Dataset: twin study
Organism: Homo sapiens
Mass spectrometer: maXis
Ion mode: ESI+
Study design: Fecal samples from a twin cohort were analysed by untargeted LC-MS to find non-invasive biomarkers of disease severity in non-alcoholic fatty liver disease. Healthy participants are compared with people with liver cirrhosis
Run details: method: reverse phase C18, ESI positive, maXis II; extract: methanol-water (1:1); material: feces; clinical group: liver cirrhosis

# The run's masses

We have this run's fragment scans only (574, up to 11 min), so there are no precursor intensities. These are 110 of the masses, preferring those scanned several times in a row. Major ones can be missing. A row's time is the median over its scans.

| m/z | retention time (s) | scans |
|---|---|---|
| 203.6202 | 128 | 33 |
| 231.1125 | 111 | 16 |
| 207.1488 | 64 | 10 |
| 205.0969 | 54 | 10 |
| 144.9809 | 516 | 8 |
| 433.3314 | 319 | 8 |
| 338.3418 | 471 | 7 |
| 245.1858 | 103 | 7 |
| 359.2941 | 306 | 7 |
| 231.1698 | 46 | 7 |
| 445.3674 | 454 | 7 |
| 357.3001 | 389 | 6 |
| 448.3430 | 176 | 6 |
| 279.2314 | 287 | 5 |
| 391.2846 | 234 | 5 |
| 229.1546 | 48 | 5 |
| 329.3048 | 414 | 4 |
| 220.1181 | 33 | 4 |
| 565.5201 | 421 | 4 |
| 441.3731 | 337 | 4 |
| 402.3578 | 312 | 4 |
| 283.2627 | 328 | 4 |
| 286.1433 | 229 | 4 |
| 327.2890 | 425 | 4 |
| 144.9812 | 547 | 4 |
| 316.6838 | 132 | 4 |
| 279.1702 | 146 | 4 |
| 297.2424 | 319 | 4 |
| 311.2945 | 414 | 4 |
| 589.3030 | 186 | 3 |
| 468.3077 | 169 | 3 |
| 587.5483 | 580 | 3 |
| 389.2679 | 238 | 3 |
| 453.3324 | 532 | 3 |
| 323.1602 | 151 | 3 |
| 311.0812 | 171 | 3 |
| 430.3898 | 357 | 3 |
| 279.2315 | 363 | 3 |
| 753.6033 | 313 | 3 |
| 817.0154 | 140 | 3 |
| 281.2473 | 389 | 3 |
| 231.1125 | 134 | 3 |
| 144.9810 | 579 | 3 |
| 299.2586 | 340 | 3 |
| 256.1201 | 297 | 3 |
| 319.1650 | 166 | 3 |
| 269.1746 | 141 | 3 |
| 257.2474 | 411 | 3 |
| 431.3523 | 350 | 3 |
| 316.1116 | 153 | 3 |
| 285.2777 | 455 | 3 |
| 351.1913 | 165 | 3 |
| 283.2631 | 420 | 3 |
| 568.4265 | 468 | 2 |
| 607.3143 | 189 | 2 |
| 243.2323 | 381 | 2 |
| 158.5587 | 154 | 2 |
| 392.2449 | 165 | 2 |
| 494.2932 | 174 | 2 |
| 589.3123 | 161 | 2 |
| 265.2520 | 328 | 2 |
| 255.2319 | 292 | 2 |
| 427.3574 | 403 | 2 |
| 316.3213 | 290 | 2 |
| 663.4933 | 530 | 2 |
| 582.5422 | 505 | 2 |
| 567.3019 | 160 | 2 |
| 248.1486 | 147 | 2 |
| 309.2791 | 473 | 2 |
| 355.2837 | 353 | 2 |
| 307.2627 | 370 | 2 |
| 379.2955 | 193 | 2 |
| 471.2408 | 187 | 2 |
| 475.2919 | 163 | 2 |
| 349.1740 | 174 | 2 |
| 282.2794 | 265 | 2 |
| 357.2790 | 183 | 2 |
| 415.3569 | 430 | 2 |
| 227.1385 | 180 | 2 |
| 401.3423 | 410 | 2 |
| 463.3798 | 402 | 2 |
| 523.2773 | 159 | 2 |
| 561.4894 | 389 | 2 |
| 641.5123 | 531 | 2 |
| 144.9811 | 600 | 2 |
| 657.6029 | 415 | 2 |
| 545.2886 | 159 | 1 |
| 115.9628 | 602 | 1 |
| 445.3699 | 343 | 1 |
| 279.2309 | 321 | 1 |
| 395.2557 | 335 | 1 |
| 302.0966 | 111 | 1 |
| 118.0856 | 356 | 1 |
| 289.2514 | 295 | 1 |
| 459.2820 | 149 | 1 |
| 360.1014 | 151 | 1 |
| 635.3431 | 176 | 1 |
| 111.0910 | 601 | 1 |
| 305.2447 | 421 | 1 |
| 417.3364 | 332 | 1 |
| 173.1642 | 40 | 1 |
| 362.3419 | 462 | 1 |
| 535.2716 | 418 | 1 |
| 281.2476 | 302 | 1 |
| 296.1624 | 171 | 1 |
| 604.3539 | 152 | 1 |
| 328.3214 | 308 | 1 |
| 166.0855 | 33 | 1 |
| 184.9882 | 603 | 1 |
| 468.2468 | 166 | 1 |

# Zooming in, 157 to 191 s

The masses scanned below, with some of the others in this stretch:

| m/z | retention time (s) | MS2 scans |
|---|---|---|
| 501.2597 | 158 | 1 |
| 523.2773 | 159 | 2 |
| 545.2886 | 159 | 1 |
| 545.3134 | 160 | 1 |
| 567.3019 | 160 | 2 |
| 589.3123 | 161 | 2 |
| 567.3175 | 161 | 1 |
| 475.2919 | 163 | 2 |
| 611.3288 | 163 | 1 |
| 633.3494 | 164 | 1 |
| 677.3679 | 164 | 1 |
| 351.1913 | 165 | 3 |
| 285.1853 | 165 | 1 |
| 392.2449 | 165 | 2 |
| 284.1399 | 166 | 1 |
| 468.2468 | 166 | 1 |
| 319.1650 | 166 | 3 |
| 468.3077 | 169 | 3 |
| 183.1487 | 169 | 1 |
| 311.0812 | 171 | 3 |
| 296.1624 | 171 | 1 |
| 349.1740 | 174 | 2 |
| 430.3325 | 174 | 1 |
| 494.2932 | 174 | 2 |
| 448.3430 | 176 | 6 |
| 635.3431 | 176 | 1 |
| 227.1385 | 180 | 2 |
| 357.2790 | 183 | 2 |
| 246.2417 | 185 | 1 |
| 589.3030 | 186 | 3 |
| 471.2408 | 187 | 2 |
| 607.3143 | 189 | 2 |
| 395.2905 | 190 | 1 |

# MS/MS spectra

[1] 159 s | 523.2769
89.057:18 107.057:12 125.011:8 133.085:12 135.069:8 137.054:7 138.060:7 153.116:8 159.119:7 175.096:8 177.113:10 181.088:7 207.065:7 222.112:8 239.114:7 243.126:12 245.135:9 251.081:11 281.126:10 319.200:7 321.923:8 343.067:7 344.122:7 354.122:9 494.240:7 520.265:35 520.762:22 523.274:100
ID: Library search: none. No formula scored well.

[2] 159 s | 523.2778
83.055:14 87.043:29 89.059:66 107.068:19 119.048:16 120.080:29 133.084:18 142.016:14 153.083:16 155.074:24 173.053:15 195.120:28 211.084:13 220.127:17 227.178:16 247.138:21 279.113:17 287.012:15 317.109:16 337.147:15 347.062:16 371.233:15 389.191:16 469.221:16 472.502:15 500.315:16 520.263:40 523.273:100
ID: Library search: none. No formula scored well. By mass alone: 120.080 C8H10N+, 89.059 C4H9O2+, 87.043 C4H7O2+. Often a marker: 120.080 (phenylalanine immonium), 89.059 (polyethylene glycol unit); isomers are possible.

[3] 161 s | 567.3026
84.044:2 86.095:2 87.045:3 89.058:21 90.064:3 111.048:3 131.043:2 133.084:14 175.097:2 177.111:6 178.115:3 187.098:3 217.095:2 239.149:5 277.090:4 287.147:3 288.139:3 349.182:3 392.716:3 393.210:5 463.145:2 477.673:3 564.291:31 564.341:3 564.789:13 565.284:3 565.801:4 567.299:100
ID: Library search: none. No formula scored well. By mass alone: 89.058 C4H9O2+, 84.044 C4H6NO+. Often a marker: 89.058 (polyethylene glycol unit); isomers are possible.

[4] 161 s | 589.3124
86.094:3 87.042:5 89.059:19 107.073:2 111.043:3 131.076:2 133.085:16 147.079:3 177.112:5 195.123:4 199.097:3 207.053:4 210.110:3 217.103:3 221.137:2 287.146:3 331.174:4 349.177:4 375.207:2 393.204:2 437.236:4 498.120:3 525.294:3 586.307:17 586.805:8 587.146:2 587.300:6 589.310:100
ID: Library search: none. No formula scored well. Losses from the precursor: CH2O2 + H2O to 525.294. By mass alone: 89.059 C4H9O2+. Often a marker: 89.059 (polyethylene glycol unit); isomers are possible.

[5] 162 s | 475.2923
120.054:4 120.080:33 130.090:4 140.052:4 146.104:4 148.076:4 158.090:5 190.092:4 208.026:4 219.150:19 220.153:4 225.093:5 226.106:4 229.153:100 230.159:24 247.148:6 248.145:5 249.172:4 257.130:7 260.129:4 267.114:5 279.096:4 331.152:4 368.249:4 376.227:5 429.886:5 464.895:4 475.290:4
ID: Ion C25H39N4O5+, likely [M+H]+ of C25H38N4O5; structure open.
Chance of each structure for C25H38N4O5 [M+H]+:
  CCC(C)C(NC(=O)C1CCCN1C(=O)C(Cc1ccccc1)NC(=O)C(N)C(C)C)C(=O)O (in silico), p=12%
  CC(C)CC(NC(=O)C1CCCN1C(=O)C(Cc1ccccc1)NC(=O)C(N)C(C)C)C(=O)O (in silico), p=5%
  other, p=83%
Peak assignments:
  475.290 C25H39N4O5+ precursor
  331.152 C19H23O5+
  257.130 C20H17+
  247.148 C19H19+
  229.153 C11H21N2O3+
  120.080 C8H10N+

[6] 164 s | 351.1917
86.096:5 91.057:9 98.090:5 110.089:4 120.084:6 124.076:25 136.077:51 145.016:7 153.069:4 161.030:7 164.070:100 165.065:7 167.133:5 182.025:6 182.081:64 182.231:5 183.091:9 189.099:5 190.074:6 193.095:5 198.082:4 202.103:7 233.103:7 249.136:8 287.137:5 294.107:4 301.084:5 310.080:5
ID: Ion formula probably C18H27N2O5+.
Chance of each structure for C18H26N2O5 [M+H]+:
  CN(C)c1ccc(C(=O)OCC(=O)NC2CCCCC(O)C2)cc1O (in silico), p=11%
  other, p=89%
Peak assignments:
  287.137 C16H19N2O3+
  249.136 C17H17N2+
  193.095 C10H13N2O2+
  183.091 C12H11N2+
  182.081 C9H12NO3+
  165.065 C8H9N2O2+
  164.070 C9H10NO2+
  153.069 C12H9+
  124.076 C7H10NO+
  86.096 C5H12N+

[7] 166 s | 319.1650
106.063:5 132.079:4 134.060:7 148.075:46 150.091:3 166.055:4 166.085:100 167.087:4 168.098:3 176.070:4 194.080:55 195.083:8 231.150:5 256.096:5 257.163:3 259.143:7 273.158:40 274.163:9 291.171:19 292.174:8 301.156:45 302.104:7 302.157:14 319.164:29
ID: Ion C17H23N2O4+, likely [M+H]+ of C17H22N2O4; structure open.
Peak assignments:
  319.164 C17H23N2O4+ precursor
  291.171 C16H23N2O3+ (loss of CO)
  273.158 C16H21N2O2+ (loss of CH2O2)
  259.143 C15H19N2O2+ (loss of C2H4O2)
  256.096 C15H14NO3+
  194.080 C10H12NO3+
  176.070 C10H10NO2+
  166.085 C9H12NO2+
  148.075 C9H10NO+
  134.060 C8H8NO+
  132.079 C9H10N+

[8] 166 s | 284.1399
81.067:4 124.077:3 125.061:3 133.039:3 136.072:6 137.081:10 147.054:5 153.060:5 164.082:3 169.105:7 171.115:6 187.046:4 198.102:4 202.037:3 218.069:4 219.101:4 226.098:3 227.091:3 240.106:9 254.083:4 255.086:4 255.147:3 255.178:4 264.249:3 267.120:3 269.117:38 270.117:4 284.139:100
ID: Ion formula probably C16H18N3O2+.

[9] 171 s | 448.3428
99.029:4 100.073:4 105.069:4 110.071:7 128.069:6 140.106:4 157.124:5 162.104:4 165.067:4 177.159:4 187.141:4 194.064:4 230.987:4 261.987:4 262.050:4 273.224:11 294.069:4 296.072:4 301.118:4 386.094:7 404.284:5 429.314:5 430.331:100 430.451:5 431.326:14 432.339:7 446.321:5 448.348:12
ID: The ion is C27H46NO4+. Likely class: Steroids and steroid derivatives.
Peak assignments:
  430.331 C27H44NO3+ (loss of H2O)
  140.106 C8H14NO+

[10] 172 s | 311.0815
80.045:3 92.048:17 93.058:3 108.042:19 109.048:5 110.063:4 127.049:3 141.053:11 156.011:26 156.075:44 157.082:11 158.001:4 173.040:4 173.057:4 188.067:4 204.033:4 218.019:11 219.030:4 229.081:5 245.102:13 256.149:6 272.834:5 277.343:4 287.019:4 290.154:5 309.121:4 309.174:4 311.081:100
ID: [M+H]+ of C12H14N4O4S. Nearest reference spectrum Sulfadimethoxine, COc1cc(NS(=O)(=O)c2ccc(N)cc2)nc(OC)n1; the fit is partial, so an isomer is as likely. Alternative with the same formula: Sulfadoxine (COc1ncnc(NS(=O)(=O)c2ccc(N)cc2)c1OC). Belongs to Benzene and substituted derivatives.
Peak assignments:
  311.081 C12H15N4O4S+ precursor
  245.102 C12H13N4O2+ (loss of H2O2S)
  156.075 C6H10N3O2+
  156.011 C6H6NO2S+
  141.053 C5H7N3O2+•
  127.049 C5H7N2O2+
  92.048 C6H6N+

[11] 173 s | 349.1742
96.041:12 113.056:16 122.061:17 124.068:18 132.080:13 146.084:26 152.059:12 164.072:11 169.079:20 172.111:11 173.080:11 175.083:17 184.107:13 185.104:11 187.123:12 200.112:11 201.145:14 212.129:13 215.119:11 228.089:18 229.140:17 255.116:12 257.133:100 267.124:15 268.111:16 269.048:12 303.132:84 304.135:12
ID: Ion formula probably C18H25N2O5+. This scan alone may not settle the call.

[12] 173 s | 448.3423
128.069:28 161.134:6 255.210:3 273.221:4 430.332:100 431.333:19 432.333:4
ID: The ion is C27H46NO4+. Likely class: Steroids and steroid derivatives.
Peak assignments:
  430.332 C27H44NO3+ (loss of H2O)
  128.069 C6H10NO2+

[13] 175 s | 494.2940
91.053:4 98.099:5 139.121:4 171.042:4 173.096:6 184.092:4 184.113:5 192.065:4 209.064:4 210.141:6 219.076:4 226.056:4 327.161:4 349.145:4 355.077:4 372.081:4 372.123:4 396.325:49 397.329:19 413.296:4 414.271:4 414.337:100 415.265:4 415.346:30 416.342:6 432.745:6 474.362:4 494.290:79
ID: Ion C27H44NO5S+, likely [M+H]+ of C27H43NO5S; structure open.
Peak assignments:
  494.290 C27H44NO5S+ precursor
  414.337 C27H44NO2+ (loss of SO3)
  396.325 C27H42NO+ (loss of H2O4S)
  349.145 C19H25O4S+
  173.096 C12H13O+

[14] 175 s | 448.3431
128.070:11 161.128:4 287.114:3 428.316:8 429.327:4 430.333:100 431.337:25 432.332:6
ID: The ion is C27H46NO4+. This scan alone may not settle the call.

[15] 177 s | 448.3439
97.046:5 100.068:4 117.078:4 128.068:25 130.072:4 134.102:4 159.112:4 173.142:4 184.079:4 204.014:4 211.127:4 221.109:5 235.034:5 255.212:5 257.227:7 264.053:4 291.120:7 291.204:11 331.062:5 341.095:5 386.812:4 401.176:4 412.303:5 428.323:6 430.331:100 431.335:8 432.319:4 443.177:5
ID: The ion is C27H46NO4+. Likely class: Steroids and steroid derivatives. This scan alone may not settle the call.
Peak assignments:
  430.331 C27H44NO3+ (loss of H2O)

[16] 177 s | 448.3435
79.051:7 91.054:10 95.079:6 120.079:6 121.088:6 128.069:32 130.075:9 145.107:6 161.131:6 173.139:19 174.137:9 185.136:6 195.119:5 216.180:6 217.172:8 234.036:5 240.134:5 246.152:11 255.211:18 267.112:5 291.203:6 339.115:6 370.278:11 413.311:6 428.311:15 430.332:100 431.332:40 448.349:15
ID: Ion formula probably C27H46NO4+.

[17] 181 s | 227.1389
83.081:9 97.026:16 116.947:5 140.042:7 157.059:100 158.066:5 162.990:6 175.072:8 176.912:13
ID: The ion is C11H19N2O3+. This scan alone may not settle the call. Much of the strong signal is not assigned to this ion.

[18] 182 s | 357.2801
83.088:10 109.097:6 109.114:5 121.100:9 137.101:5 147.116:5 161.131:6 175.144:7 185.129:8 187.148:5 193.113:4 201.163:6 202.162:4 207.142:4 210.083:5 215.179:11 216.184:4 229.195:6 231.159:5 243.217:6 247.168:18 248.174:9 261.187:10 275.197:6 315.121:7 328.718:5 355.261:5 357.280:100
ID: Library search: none. No formula scored well. By mass alone: 147.116 C11H15+, 121.100 C9H13+.

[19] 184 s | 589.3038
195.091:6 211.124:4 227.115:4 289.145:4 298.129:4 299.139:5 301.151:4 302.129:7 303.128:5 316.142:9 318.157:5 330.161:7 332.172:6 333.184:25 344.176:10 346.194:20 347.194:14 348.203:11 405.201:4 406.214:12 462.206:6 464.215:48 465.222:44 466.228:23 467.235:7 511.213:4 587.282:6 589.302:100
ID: Ion formula probably C33H41N4O6+. This scan alone may not settle the call.
Chance of each structure for C33H40N4O6 [M+H]+:
  C=CC1=C(C)C(CC2=NC(=Cc3[nH]c(CC4NC(=O)C(C)=C4CC)c(C)c3CCC(=O)O)C(CCC(=O)O)=C2C)NC1=O, p=25%
  other, p=75%
Peak assignments:
  589.302 C33H41N4O6+ precursor
  465.222 C28H33O6+
  464.215 C26H30N3O5+
  462.206 C31H28NO3+
  406.214 C29H28NO+
  405.201 C21H29N2O6+
  348.203 C19H28N2O4+•
  347.194 C19H27N2O4+
  346.194 C15H28N3O6+
  333.184 C23H25O2+
  330.161 C23H22O2+•
  318.157 C20H20N3O+
  316.142 C20H18N3O+
  303.128 C11H19N4O6+
  302.129 C21H18O2+•
  301.151 C17H21N2O3+
  299.139 C17H19N2O3+
  298.129 C14H20NO6+
  195.091 C13H11N2+

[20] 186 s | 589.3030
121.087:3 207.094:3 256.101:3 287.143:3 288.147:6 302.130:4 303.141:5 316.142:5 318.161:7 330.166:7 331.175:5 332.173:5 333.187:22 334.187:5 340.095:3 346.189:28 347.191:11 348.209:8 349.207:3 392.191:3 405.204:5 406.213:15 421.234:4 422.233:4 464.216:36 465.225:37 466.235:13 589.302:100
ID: Ion C33H41N4O6+, likely [M+H]+ of C33H40N4O6; structure open. Likely class: Tetrapyrroles and derivatives.
Chance of each structure for C33H40N4O6 [M+H]+:
  CC=C1C(=CC2=NC(=Cc3[nH]c(CC4NC(=O)C(CC)=C4C)c(C)c3CCC(=O)O)C(CCC(=O)O)=C2C)NC(=O)C1C (in silico), p=10%
  other, p=90%
Peak assignments:
  589.302 C33H41N4O6+ precursor
  466.235 C31H32NO3+
  465.225 C28H33O6+
  464.216 C26H30N3O5+
  405.204 C26H29O4+
  349.207 C14H29N4O6+
  348.209 C24H28O2+•
  346.189 C22H24N3O+
  340.095 C22H14NO3+
  332.173 C21H22N3O+
  331.175 C17H23N4O3+
  330.166 C14H24N3O6+
  318.161 C22H22O2+•
  316.142 C20H18N3O+
  303.141 C12H21N3O6+•
  302.130 C21H18O2+•
  288.147 C19H18N3+
  287.143 C21H19O+

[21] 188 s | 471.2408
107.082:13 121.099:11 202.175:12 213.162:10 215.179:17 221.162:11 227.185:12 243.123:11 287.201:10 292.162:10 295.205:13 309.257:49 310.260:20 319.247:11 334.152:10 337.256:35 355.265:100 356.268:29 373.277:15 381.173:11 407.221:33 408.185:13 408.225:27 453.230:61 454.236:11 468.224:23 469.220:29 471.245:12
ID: Ion C24H39O7S+, likely [M+H]+ of C24H38O7S; structure open. Likely class: Steroids and steroid derivatives.
Peak assignments:
  453.230 C24H37O6S+ (loss of H2O)
  407.221 C23H35O4S+ (loss of CH2O2 + H2O)
  381.173 C20H29O5S+ (loss of C4H10O2)
  355.265 C21H39O2S+
  319.247 C17H35O5+
  309.257 C23H33+
  295.205 C21H27O+
  243.123 C12H19O5+
  215.179 C16H23+
  213.162 C16H21+

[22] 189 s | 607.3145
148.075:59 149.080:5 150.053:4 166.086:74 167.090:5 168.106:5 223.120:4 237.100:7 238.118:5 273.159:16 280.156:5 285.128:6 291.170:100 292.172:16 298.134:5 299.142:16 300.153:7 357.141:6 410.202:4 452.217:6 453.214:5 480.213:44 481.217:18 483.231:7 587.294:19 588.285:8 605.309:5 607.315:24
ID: Ion C33H43N4O7+, likely [M+H]+ of C33H42N4O7; structure open. Likely class: Tetrapyrroles and derivatives.
Peak assignments:
  453.214 C24H29N4O5+
  300.153 C13H22N3O5+
  299.142 C22H19O+
  291.170 C16H23N2O3+
  273.159 C16H21N2O2+
  238.118 C11H16N3O3+
  237.100 C15H13N2O+
  166.086 C9H12NO2+
  148.075 C9H10NO+

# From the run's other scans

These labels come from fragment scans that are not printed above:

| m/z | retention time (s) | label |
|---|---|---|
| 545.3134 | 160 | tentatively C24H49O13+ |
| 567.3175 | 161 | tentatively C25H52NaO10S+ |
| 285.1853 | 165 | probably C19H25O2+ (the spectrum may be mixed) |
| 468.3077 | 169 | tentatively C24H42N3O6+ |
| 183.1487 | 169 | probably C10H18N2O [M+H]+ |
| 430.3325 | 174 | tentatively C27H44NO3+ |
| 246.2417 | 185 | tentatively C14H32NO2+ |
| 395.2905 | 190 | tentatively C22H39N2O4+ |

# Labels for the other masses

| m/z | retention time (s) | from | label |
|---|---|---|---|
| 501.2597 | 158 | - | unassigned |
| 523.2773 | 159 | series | probably an ethoxylated polymer, in a series with steps of C2H4O |
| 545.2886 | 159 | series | probably an ethoxylated polymer, in a series with steps of C2H4O |
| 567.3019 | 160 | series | probably an ethoxylated polymer, in a series with steps of C2H4O |
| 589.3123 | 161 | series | probably an ethoxylated polymer, in a series with steps of C2H4O |
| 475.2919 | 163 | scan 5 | probably C25H38N4O5 [M+H]+ |
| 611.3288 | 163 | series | probably an ethoxylated polymer, in a series with steps of C2H4O |
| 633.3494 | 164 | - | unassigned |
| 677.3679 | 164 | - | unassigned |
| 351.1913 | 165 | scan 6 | tentatively C18H27N2O5+ |
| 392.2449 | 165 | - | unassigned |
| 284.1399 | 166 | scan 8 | tentatively C16H18N3O2+ |
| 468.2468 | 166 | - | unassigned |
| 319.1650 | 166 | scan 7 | probably C17H22N2O4 [M+H]+ |
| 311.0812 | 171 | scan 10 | tentatively Sulfadimethoxine or an isomer, C12H14N4O4S [M+H]+, often an added standard |
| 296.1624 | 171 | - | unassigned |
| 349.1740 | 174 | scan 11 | tentatively C18H25N2O5+ |
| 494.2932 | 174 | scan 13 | probably C27H43NO5S [M+H]+ |
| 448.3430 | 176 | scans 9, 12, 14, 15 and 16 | C27H46NO4+ |
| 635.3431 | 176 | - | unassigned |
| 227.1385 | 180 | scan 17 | probably C11H19N2O3+ (the spectrum may be mixed) |
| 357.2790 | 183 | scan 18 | unassigned |
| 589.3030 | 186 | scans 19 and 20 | probably C33H40N4O6 [M+H]+ |
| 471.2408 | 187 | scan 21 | probably C24H38O7S [M+H]+ |
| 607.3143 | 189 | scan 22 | probably C33H42N4O7 [M+H]+ |